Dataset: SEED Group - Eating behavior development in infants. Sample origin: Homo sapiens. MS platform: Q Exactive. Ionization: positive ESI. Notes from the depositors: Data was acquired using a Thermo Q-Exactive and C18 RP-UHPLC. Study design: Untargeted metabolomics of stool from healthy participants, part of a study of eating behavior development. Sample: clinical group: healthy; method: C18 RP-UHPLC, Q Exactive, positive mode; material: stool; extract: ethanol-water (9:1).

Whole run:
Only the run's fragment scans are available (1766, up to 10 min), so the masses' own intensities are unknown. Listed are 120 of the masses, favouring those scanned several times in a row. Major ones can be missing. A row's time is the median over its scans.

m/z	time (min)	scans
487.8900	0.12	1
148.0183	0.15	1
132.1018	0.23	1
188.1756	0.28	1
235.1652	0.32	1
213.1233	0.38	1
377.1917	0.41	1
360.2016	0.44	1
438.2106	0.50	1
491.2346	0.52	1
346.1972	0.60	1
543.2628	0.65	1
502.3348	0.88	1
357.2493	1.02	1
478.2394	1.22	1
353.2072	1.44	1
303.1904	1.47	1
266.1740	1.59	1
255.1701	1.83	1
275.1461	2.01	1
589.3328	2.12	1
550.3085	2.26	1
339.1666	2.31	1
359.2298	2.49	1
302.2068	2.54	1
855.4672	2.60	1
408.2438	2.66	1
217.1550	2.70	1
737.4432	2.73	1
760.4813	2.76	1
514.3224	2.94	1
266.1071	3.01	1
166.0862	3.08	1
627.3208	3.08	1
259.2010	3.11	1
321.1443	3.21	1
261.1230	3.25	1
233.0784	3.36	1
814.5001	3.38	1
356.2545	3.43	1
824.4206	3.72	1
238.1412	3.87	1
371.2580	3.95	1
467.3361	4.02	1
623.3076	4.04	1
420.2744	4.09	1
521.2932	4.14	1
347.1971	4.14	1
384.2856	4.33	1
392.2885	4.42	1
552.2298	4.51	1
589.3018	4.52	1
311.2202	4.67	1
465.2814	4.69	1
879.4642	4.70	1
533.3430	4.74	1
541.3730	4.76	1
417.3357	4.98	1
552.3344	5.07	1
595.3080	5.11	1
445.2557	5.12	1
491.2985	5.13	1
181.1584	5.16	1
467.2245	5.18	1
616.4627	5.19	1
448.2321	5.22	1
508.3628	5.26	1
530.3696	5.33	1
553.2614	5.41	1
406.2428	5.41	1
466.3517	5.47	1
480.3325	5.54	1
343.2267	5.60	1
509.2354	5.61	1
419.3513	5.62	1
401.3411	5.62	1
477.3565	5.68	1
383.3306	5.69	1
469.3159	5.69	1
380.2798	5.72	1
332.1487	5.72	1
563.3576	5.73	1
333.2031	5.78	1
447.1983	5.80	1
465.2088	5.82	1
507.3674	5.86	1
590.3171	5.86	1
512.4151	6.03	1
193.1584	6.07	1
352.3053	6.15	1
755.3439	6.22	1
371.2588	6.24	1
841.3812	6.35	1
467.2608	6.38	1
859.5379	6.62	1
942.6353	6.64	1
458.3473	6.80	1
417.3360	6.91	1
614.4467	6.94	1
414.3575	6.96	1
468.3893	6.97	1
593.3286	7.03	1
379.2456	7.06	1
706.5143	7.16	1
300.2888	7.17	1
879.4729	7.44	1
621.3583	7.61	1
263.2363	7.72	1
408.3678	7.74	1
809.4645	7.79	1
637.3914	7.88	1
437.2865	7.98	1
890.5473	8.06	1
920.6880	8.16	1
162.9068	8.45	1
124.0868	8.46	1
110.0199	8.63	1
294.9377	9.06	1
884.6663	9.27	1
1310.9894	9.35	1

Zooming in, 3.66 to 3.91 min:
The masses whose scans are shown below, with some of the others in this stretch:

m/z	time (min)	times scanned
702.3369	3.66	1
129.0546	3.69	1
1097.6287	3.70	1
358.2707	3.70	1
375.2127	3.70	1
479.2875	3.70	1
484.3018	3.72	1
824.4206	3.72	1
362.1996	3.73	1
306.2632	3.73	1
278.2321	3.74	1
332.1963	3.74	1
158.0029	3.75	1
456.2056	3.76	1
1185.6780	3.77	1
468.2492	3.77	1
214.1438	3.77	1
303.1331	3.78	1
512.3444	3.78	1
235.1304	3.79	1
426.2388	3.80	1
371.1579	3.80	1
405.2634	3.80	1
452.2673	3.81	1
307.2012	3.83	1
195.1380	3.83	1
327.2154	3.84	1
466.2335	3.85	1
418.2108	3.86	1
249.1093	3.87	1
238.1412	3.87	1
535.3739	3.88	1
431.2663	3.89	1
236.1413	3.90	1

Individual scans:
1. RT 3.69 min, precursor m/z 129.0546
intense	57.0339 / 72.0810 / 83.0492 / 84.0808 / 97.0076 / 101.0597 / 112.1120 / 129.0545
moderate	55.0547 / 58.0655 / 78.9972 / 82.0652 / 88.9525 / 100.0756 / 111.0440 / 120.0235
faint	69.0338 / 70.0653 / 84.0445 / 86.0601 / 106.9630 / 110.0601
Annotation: Losses from the precursor: CO to 101.0597, CH2O2 to 83.0492, C2H2O3 to 55.0547. By mass alone: 111.0440 C6H7O2+, 101.0597 C5H9O2+, 83.0492 C5H7O+, 57.0339 C3H5O+, 55.0547 C4H7+.

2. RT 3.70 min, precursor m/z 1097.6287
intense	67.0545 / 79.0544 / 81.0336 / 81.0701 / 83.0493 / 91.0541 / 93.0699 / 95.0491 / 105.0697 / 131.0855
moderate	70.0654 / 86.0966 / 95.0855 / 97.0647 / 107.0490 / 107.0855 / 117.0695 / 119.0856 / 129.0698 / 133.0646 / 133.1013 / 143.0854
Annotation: By mass alone: 143.0854 C11H11+, 133.1013 C10H13+, 131.0855 C10H11+, 129.0698 C10H9+, 119.0856 C9H11+, 117.0695 C9H9+, 107.0855 C8H11+, 105.0697 C8H9+, 95.0855 C7H11+, 93.0699 C7H9+, 91.0541 C7H7+, 86.0966 C5H12N+, 83.0493 C5H7O+, 81.0701 C6H9+, 81.0336 C5H5O+, 79.0544 C6H7+, 70.0654 C4H8N+, 67.0545 C5H7+. Often a marker: 91.0541 (benzyl or tropylium), 86.0966 (leucine or isoleucine immonium), 70.0654 (proline immonium); isomers are possible.

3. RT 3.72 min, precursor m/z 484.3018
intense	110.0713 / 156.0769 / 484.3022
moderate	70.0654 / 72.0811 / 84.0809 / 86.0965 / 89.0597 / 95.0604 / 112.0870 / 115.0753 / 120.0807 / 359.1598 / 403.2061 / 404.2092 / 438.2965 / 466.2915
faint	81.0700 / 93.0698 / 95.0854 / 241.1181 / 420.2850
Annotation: Tentative composition C24H42N3O7+. (p = 0.53).
Annotated peaks: 484.3022 C24H42N3O7+ (precursor) | 466.2915 C24H40N3O6+ (loss of H2O) | 438.2965 C23H40N3O5+ (loss of CH2O2) | 420.2850 C23H38N3O4+ (loss of CH2O2 + H2O) | 241.1181 C11H17N2O4+ | 156.0769 C6H10N3O2+ | 120.0807 C8H10N+ | 115.0753 C6H11O2+ | 112.0870 C5H10N3+ | 110.0713 C5H8N3+ | 95.0854 C7H11+ | 95.0604 C5H7N2+ | 93.0698 C7H9+ | 86.0965 C5H12N+ | 84.0809 C5H10N+ | 81.0700 C6H9+ | 72.0811 C4H10N+ | 70.0654 C4H8N+

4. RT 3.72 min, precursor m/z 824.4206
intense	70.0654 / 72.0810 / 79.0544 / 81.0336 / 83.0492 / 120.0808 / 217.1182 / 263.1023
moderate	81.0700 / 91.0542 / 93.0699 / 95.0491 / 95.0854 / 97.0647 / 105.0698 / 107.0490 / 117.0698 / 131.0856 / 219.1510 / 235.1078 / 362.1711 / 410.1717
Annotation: By mass alone: 131.0856 C10H11+, 120.0808 C8H10N+, 117.0698 C9H9+, 105.0698 C8H9+, 95.0854 C7H11+, 95.0491 C6H7O+, 93.0699 C7H9+, 91.0542 C7H7+, 83.0492 C5H7O+, 81.0700 C6H9+, 81.0336 C5H5O+, 79.0544 C6H7+, 72.0810 C4H10N+, 70.0654 C4H8N+. Often a marker: 120.0808 (phenylalanine immonium), 91.0542 (benzyl or tropylium), 70.0654 (proline immonium); isomers are possible.

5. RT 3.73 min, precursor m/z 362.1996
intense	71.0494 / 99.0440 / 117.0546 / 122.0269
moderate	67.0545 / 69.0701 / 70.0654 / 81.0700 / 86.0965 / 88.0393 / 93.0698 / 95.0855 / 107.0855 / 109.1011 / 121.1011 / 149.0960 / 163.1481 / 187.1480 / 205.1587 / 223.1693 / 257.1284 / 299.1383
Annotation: C17H32NO5S+; most likely C17H31NO5S as [M+H]+. No structure assigned. (p = 0.77).
Annotated peaks: 223.1693 C14H23O2+ | 205.1587 C14H21O+ | 187.1480 C14H19+ | 163.1481 C12H19+ | 149.0960 C10H13O+ | 122.0269 C3H8NO2S+ | 121.1011 C9H13+ | 117.0546 C5H9O3+ | 109.1011 C8H13+ | 107.0855 C8H11+ | 99.0440 C5H7O2+ | 95.0855 C7H11+ | 93.0698 C7H9+ | 88.0393 C3H6NO2+ | 86.0965 C5H12N+ | 81.0700 C6H9+ | 71.0494 C4H7O+ | 70.0654 C4H8N+ | 69.0701 C5H9+ | 67.0545 C5H7+

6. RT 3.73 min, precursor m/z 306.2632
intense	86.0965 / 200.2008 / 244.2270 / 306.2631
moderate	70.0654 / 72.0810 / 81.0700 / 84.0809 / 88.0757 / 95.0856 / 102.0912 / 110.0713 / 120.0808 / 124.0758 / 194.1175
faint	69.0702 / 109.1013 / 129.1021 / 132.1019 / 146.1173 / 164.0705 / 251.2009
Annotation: Tentative composition C16H36NO4+. This scan alone may not settle the call. (p = 0.66).
Possible structures for C16H32O4 [M+NH4]+ (probability): 0.05 7,16-dihydroxyhexadecanoic acid, O=C(O)CCCCCC(O)CCCCCCCCCO | 0.04 10,16-dihydroxyhexadecanoic acid, O=C(O)CCCCCCCCC(O)CCCCCCO | 0.04 8,16-dihydroxyhexadecanoic acid, O=C(O)CCCCCCC(O)CCCCCCCCO | 0.87 not listed
Annotated peaks: 306.2631 C16H36NO4+ (precursor) | 244.2270 C14H30NO2+ (loss of C2H6O2) | 200.2008 C12H26NO+ | 146.1173 C7H16NO2+ | 132.1019 C6H14NO2+ | 124.0758 C7H10NO+ | 120.0808 C8H10N+ | 109.1013 C8H13+ | 102.0912 C5H12NO+ | 95.0856 C7H11+ | 88.0757 C4H10NO+ | 86.0965 C5H12N+ | 84.0809 C5H10N+ | 81.0700 C6H9+ | 72.0810 C4H10N+ | 70.0654 C4H8N+ | 69.0702 C5H9+

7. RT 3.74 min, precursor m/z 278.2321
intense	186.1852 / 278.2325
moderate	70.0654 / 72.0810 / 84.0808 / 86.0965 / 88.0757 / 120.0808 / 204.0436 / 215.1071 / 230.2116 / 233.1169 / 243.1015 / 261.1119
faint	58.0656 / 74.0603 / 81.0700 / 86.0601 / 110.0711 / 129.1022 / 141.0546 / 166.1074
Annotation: Tentative composition C14H32NO4+. This scan alone may not settle the call. (p = 0.78).
Annotated peaks: 278.2325 C14H32NO4+ (precursor) | 230.2116 C13H28NO2+ (loss of CH4O2) | 186.1852 C11H24NO+ (loss of C3H8O3) | 166.1074 C6H16NO4+ | 120.0808 C8H10N+ | 88.0757 C4H10NO+ | 86.0965 C5H12N+ | 86.0601 C4H8NO+ | 84.0808 C5H10N+ | 81.0700 C6H9+ | 74.0603 C3H8NO+ | 72.0810 C4H10N+ | 70.0654 C4H8N+ | 58.0656 C3H8N+

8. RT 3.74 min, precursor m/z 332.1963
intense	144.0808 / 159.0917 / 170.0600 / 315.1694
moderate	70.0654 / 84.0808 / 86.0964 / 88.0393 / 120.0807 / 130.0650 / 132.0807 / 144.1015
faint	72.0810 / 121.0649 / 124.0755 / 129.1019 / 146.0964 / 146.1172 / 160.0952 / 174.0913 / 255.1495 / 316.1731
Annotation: Likely COC(=O)C(CC(C)C)NC(=O)C(N)Cc1c[nH]c2ccccc12 or a close isomer (C18H25N3O3, [M+H]+). (p = 0.73). Likely class: Carboxylic acids and derivatives.
Annotated peaks: 315.1694 C18H23N2O3+ (loss of NH3) | 174.0913 C11H12NO+ | 170.0600 C11H8NO+ | 159.0917 C10H11N2+ | 144.1015 C7H14NO2+ | 144.0808 C10H10N+ | 132.0807 C9H10N+ | 130.0650 C9H8N+ | 120.0807 C8H10N+ | 88.0393 C3H6NO2+ | 86.0964 C5H12N+ | 84.0808 C5H10N+ | 72.0810 C4H10N+ | 70.0654 C4H8N+

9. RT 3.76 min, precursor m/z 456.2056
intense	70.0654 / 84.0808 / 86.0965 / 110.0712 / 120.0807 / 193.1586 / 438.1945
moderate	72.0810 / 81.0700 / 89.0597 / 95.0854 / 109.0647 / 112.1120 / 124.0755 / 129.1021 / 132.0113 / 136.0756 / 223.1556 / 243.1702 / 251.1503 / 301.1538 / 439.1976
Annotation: Losses from the precursor: H2O to 438.1945. By mass alone: 120.0807 C8H10N+, 112.1120 C7H14N+, 110.0712 C5H8N3+, 95.0854 C7H11+, 89.0597 C4H9O2+, 86.0965 C5H12N+, 84.0808 C5H10N+, 81.0700 C6H9+, 72.0810 C4H10N+, 70.0654 C4H8N+. Often a marker: 120.0807 (phenylalanine immonium), 110.0712 (histidine immonium), 89.0597 (polyethylene glycol unit); isomers are possible. Ranked ion formulas (unconfirmed): C23H30N5O3S+ 0.44.

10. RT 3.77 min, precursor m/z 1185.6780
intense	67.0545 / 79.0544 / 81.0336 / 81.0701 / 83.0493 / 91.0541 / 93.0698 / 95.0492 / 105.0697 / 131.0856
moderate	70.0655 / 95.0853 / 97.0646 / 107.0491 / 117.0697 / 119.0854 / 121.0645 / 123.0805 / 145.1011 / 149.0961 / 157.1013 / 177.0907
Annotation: By mass alone: 157.1013 C12H13+, 149.0961 C10H13O+, 145.1011 C11H13+, 131.0856 C10H11+, 123.0805 C8H11O+, 119.0854 C9H11+, 117.0697 C9H9+, 107.0491 C7H7O+, 105.0697 C8H9+, 95.0853 C7H11+, 95.0492 C6H7O+, 93.0698 C7H9+, 91.0541 C7H7+, 83.0493 C5H7O+, 81.0701 C6H9+, 81.0336 C5H5O+, 79.0544 C6H7+, 70.0655 C4H8N+, 67.0545 C5H7+. Often a marker: 91.0541 (benzyl or tropylium); isomers are possible.

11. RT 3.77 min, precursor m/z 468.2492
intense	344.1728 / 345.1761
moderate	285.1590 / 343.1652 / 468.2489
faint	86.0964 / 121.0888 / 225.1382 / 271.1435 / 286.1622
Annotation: Tentative composition C26H34N3O5+. This scan alone may not settle the call. (p = 0.75).
Annotated peaks: 468.2489 C26H34N3O5+ (precursor) | 344.1728 C19H24N2O4+• | 343.1652 C19H23N2O4+ | 285.1590 C17H21N2O2+ | 271.1435 C16H19N2O2+

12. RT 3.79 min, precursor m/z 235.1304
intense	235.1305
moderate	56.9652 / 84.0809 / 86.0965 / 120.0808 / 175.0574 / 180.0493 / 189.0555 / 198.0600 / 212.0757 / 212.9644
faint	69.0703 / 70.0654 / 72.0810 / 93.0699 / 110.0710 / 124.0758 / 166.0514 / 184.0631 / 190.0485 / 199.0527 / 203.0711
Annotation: By mass alone: 110.0710 C5H8N3+, 93.0699 C7H9+, 86.0965 C5H12N+, 84.0809 C5H10N+, 72.0810 C4H10N+, 70.0654 C4H8N+, 69.0703 C5H9+. Often a marker: 86.0965 (leucine or isoleucine immonium), 84.0809 (lysine or pipecolate immonium), 70.0654 (proline immonium); isomers are possible.

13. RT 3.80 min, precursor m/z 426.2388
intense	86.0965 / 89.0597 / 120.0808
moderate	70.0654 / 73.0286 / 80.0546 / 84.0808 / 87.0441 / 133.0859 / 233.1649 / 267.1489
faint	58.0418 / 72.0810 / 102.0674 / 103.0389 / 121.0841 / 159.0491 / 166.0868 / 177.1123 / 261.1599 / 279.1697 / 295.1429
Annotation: C24H32N3O4+; most likely C24H31N3O4 as [M+H]+. No structure assigned. (p = 0.92). Likely class: Polypeptides.
Possible structures for C24H31N3O4 [M+H]+ (probability): 0.25 Phe-Leu-Phe, CC(C)CC(NC(=O)C(N)Cc1ccccc1)C(=O)NC(Cc1ccccc1)C(=O)O | 0.14 Leu-Phe-Phe, CC(C)CC(N)C(=O)NC(Cc1ccccc1)C(=O)NC(Cc1ccccc1)C(=O)O | 0.04 Phe-Phe-Leu, CC(C)CC(NC(=O)C(Cc1ccccc1)NC(=O)C(N)Cc1ccccc1)C(=O)O | 0.03 Phe-Ile-Phe, CCC(C)C(NC(=O)C(N)Cc1ccccc1)C(=O)NC(Cc1ccccc1)C(=O)O | 0.54 not listed
Annotated peaks: 279.1697 C15H23N2O3+ | 267.1489 C17H19N2O+ | 233.1649 C14H21N2O+ | 120.0808 C8H10N+ | 87.0441 C4H7O2+ | 86.0965 C5H12N+ | 84.0808 C5H10N+ | 73.0286 C3H5O2+ | 72.0810 C4H10N+ | 70.0654 C4H8N+

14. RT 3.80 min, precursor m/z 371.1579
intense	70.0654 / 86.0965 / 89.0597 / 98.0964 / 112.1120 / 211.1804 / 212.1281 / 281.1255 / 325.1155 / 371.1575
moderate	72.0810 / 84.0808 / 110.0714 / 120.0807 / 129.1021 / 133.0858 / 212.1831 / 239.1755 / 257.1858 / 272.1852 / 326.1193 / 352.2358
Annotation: Tentative composition C15H23N4O7+. The call may need more than this one scan. (p = 0.55).
Annotated peaks: 371.1575 C15H23N4O7+ (precursor) | 239.1755 C13H23N2O2+ | 212.1281 C11H18NO3+ | 211.1804 C12H23N2O+ | 133.0858 C6H13O3+ | 129.1021 C6H13N2O+ | 120.0807 C8H10N+ | 112.1120 C7H14N+ | 110.0714 C5H8N3+ | 98.0964 C6H12N+ | 89.0597 C4H9O2+ | 86.0965 C5H12N+ | 84.0808 C5H10N+ | 72.0810 C4H10N+ | 70.0654 C4H8N+

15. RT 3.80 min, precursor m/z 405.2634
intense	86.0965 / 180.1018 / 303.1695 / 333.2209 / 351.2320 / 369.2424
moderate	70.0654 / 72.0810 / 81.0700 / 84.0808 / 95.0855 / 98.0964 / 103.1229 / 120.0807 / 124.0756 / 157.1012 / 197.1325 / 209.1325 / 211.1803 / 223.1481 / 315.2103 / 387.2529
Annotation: Losses from the precursor: H2O to 387.2529, 2 H2O to 369.2424, 3 H2O to 351.2320. By mass alone: 157.1012 C12H13+, 124.0756 C7H10NO+, 120.0807 C8H10N+, 103.1229 C5H15N2+, 98.0964 C6H12N+, 95.0855 C7H11+, 86.0965 C5H12N+, 84.0808 C5H10N+, 81.0700 C6H9+, 72.0810 C4H10N+, 70.0654 C4H8N+. Often a marker: 86.0965 (leucine or isoleucine immonium), 70.0654 (proline immonium); isomers are possible.

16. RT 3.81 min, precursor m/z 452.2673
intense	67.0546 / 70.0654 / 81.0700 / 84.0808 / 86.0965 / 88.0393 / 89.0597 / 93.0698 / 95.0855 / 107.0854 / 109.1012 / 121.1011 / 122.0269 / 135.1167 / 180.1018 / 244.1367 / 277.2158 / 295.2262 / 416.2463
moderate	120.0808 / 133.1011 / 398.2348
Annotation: C21H42NO7S+; most likely C21H41NO7S as [M+H]+. No structure assigned. (p = 0.76).
Annotated peaks: 416.2463 C21H38NO5S+ (loss of 2 H2O) | 398.2348 C21H36NO4S+ (loss of 3 H2O) | 295.2262 C18H31O3+ | 277.2158 C18H29O2+ | 244.1367 C12H22NO2S+ | 180.1018 C10H14NO2+ | 135.1167 C10H15+ | 133.1011 C10H13+ | 122.0269 C3H8NO2S+ | 121.1011 C9H13+ | 120.0808 C8H10N+ | 109.1012 C8H13+ | 107.0854 C8H11+ | 95.0855 C7H11+ | 93.0698 C7H9+ | 89.0597 C4H9O2+ | 88.0393 C3H6NO2+ | 86.0965 C5H12N+ | 84.0808 C5H10N+ | 81.0700 C6H9+ | 70.0654 C4H8N+ | 67.0546 C5H7+

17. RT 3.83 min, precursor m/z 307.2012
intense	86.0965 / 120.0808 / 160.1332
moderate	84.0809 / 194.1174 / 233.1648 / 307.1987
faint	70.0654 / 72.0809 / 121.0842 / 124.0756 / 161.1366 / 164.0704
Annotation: C17H27N2O3+; most likely C17H26N2O3 as [M+H]+. No structure assigned. (p = 0.97). Likely class: Carboxylic acids and derivatives.
Possible structures for C17H26N2O3 [M+H]+ (probability): 0.20 CCOC(=O)C(CC(C)C)NC(=O)C(N)Cc1ccccc1 (in silico) | 0.80 not listed
Annotated peaks: 307.1987 C17H27N2O3+ (precursor) | 233.1648 C14H21N2O+ (loss of C3H6O2) | 194.1174 C11H16NO2+ | 160.1332 C8H18NO2+ | 120.0808 C8H10N+ | 86.0965 C5H12N+ | 84.0809 C5H10N+

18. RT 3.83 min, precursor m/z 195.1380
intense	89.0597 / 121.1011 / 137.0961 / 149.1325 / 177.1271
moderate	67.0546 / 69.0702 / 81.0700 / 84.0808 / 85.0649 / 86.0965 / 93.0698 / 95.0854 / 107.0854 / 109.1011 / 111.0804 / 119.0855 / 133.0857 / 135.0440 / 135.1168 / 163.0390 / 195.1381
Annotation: Losses from the precursor: H2O to 177.1271, CH2O2 to 149.1325, C2H4O2 to 135.1168. By mass alone: 149.1325 C11H17+, 137.0961 C9H13O+, 135.1168 C10H15+, 121.1011 C9H13+, 119.0855 C9H11+, 111.0804 C7H11O+, 109.1011 C8H13+, 107.0854 C8H11+, 95.0854 C7H11+, 93.0698 C7H9+, 89.0597 C4H9O2+, 86.0965 C5H12N+, 85.0649 C5H9O+, 81.0700 C6H9+, 69.0702 C5H9+, 67.0546 C5H7+. Often a marker: 89.0597 (polyethylene glycol unit); isomers are possible.

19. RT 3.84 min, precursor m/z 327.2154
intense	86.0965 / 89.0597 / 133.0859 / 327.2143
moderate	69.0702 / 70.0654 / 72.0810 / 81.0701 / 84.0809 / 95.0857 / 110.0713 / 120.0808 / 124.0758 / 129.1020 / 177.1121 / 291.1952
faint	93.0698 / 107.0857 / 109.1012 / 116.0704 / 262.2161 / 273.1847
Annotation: By mass alone: 133.0859 C6H13O3+, 124.0758 C7H10NO+, 120.0808 C8H10N+, 116.0704 C5H10NO2+, 110.0713 C5H8N3+, 109.1012 C8H13+, 107.0857 C8H11+, 95.0857 C7H11+, 93.0698 C7H9+, 89.0597 C4H9O2+, 86.0965 C5H12N+, 84.0809 C5H10N+, 81.0701 C6H9+, 72.0810 C4H10N+, 70.0654 C4H8N+, 69.0702 C5H9+. Often a marker: 133.0859 (polyethylene glycol unit), 120.0808 (phenylalanine immonium), 89.0597 (polyethylene glycol unit); isomers are possible.

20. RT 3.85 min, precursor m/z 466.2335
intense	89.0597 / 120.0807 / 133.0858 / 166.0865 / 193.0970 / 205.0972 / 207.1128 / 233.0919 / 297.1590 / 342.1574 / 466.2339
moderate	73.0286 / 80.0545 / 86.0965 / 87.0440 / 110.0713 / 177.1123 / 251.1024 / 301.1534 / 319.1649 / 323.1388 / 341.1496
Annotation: Tentative composition C26H32N3O5+. This ion alone may not settle the call. (p = 0.61).
Annotated peaks: 466.2339 C26H32N3O5+ (precursor) | 342.1574 C19H22N2O4+• | 341.1496 C19H21N2O4+ | 323.1388 C19H19N2O3+ | 319.1649 C17H23N2O4+ | 301.1534 C17H21N2O3+ | 297.1590 C18H21N2O2+ | 251.1024 C12H15N2O4+ | 233.0919 C12H13N2O3+ | 207.1128 C11H15N2O2+ | 205.0972 C11H13N2O2+ | 193.0970 C10H13N2O2+ | 166.0865 C9H12NO2+ | 120.0807 C8H10N+ | 110.0713 C5H8N3+ | 87.0440 C4H7O2+ | 86.0965 C5H12N+ | 73.0286 C3H5O2+

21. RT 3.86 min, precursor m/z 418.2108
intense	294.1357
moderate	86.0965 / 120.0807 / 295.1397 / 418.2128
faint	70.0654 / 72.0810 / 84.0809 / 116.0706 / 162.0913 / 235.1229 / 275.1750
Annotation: By mass alone: 120.0807 C8H10N+, 86.0965 C5H12N+.

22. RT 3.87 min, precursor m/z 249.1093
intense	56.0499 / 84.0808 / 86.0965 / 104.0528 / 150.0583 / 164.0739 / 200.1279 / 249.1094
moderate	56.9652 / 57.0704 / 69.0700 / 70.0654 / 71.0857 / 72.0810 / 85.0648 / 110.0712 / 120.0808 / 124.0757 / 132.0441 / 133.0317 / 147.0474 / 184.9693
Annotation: By mass alone: 124.0757 C7H10NO+, 120.0808 C8H10N+, 110.0712 C5H8N3+, 86.0965 C5H12N+, 85.0648 C5H9O+, 84.0808 C5H10N+, 72.0810 C4H10N+, 71.0857 C5H11+, 70.0654 C4H8N+, 69.0700 C5H9+, 57.0704 C4H9+, 56.0499 C3H6N+. Often a marker: 86.0965 (leucine or isoleucine immonium), 84.0808 (lysine or pipecolate immonium), 70.0654 (proline immonium); isomers are possible.

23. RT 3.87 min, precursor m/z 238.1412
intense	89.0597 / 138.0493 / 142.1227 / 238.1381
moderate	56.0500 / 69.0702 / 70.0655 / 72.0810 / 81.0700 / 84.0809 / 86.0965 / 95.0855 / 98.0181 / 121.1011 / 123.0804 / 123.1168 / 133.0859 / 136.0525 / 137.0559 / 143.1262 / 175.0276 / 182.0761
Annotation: By mass alone: 142.1227 C8H16NO+, 133.0859 C6H13O3+, 123.1168 C9H15+, 95.0855 C7H11+, 89.0597 C4H9O2+, 86.0965 C5H12N+, 84.0809 C5H10N+, 81.0700 C6H9+, 72.0810 C4H10N+, 70.0655 C4H8N+, 69.0702 C5H9+, 56.0500 C3H6N+. Often a marker: 89.0597 (polyethylene glycol unit), 86.0965 (leucine or isoleucine immonium), 84.0809 (lysine or pipecolate immonium); isomers are possible.

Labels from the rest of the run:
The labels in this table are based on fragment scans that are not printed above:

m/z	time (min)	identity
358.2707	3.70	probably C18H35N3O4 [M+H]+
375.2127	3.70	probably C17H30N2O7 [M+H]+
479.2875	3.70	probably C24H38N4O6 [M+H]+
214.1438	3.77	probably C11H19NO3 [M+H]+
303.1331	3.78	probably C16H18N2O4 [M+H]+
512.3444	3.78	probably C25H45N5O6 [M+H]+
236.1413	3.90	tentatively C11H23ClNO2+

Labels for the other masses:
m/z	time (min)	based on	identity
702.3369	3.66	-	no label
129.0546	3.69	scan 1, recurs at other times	no label (perhaps background, or a peak's tail)
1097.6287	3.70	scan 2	no label
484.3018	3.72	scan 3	tentatively C24H42N3O7+
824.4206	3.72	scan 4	no label
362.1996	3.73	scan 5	probably C17H31NO5S [M+H]+
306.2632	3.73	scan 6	tentatively C16H36NO4+
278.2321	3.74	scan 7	tentatively C14H32NO4+
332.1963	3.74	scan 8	likely COC(=O)C(CC(C)C)NC(=O)C(N)Cc1c[nH]c2ccccc12 or an isomer, C18H25N3O3 [M+H]+
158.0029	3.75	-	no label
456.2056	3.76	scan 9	no label
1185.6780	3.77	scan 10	no label
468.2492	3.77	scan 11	tentatively C26H34N3O5+
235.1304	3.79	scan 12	no label
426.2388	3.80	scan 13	probably C24H31N3O4 [M+H]+
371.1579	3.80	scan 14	tentatively C15H23N4O7+
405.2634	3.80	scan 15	no label
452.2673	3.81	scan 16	probably C21H41NO7S [M+H]+
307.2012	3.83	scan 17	probably C17H26N2O3 [M+H]+
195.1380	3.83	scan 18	no label
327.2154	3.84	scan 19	no label
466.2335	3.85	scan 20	tentatively C26H32N3O5+
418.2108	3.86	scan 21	no label
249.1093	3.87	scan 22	no label
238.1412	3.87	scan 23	no label
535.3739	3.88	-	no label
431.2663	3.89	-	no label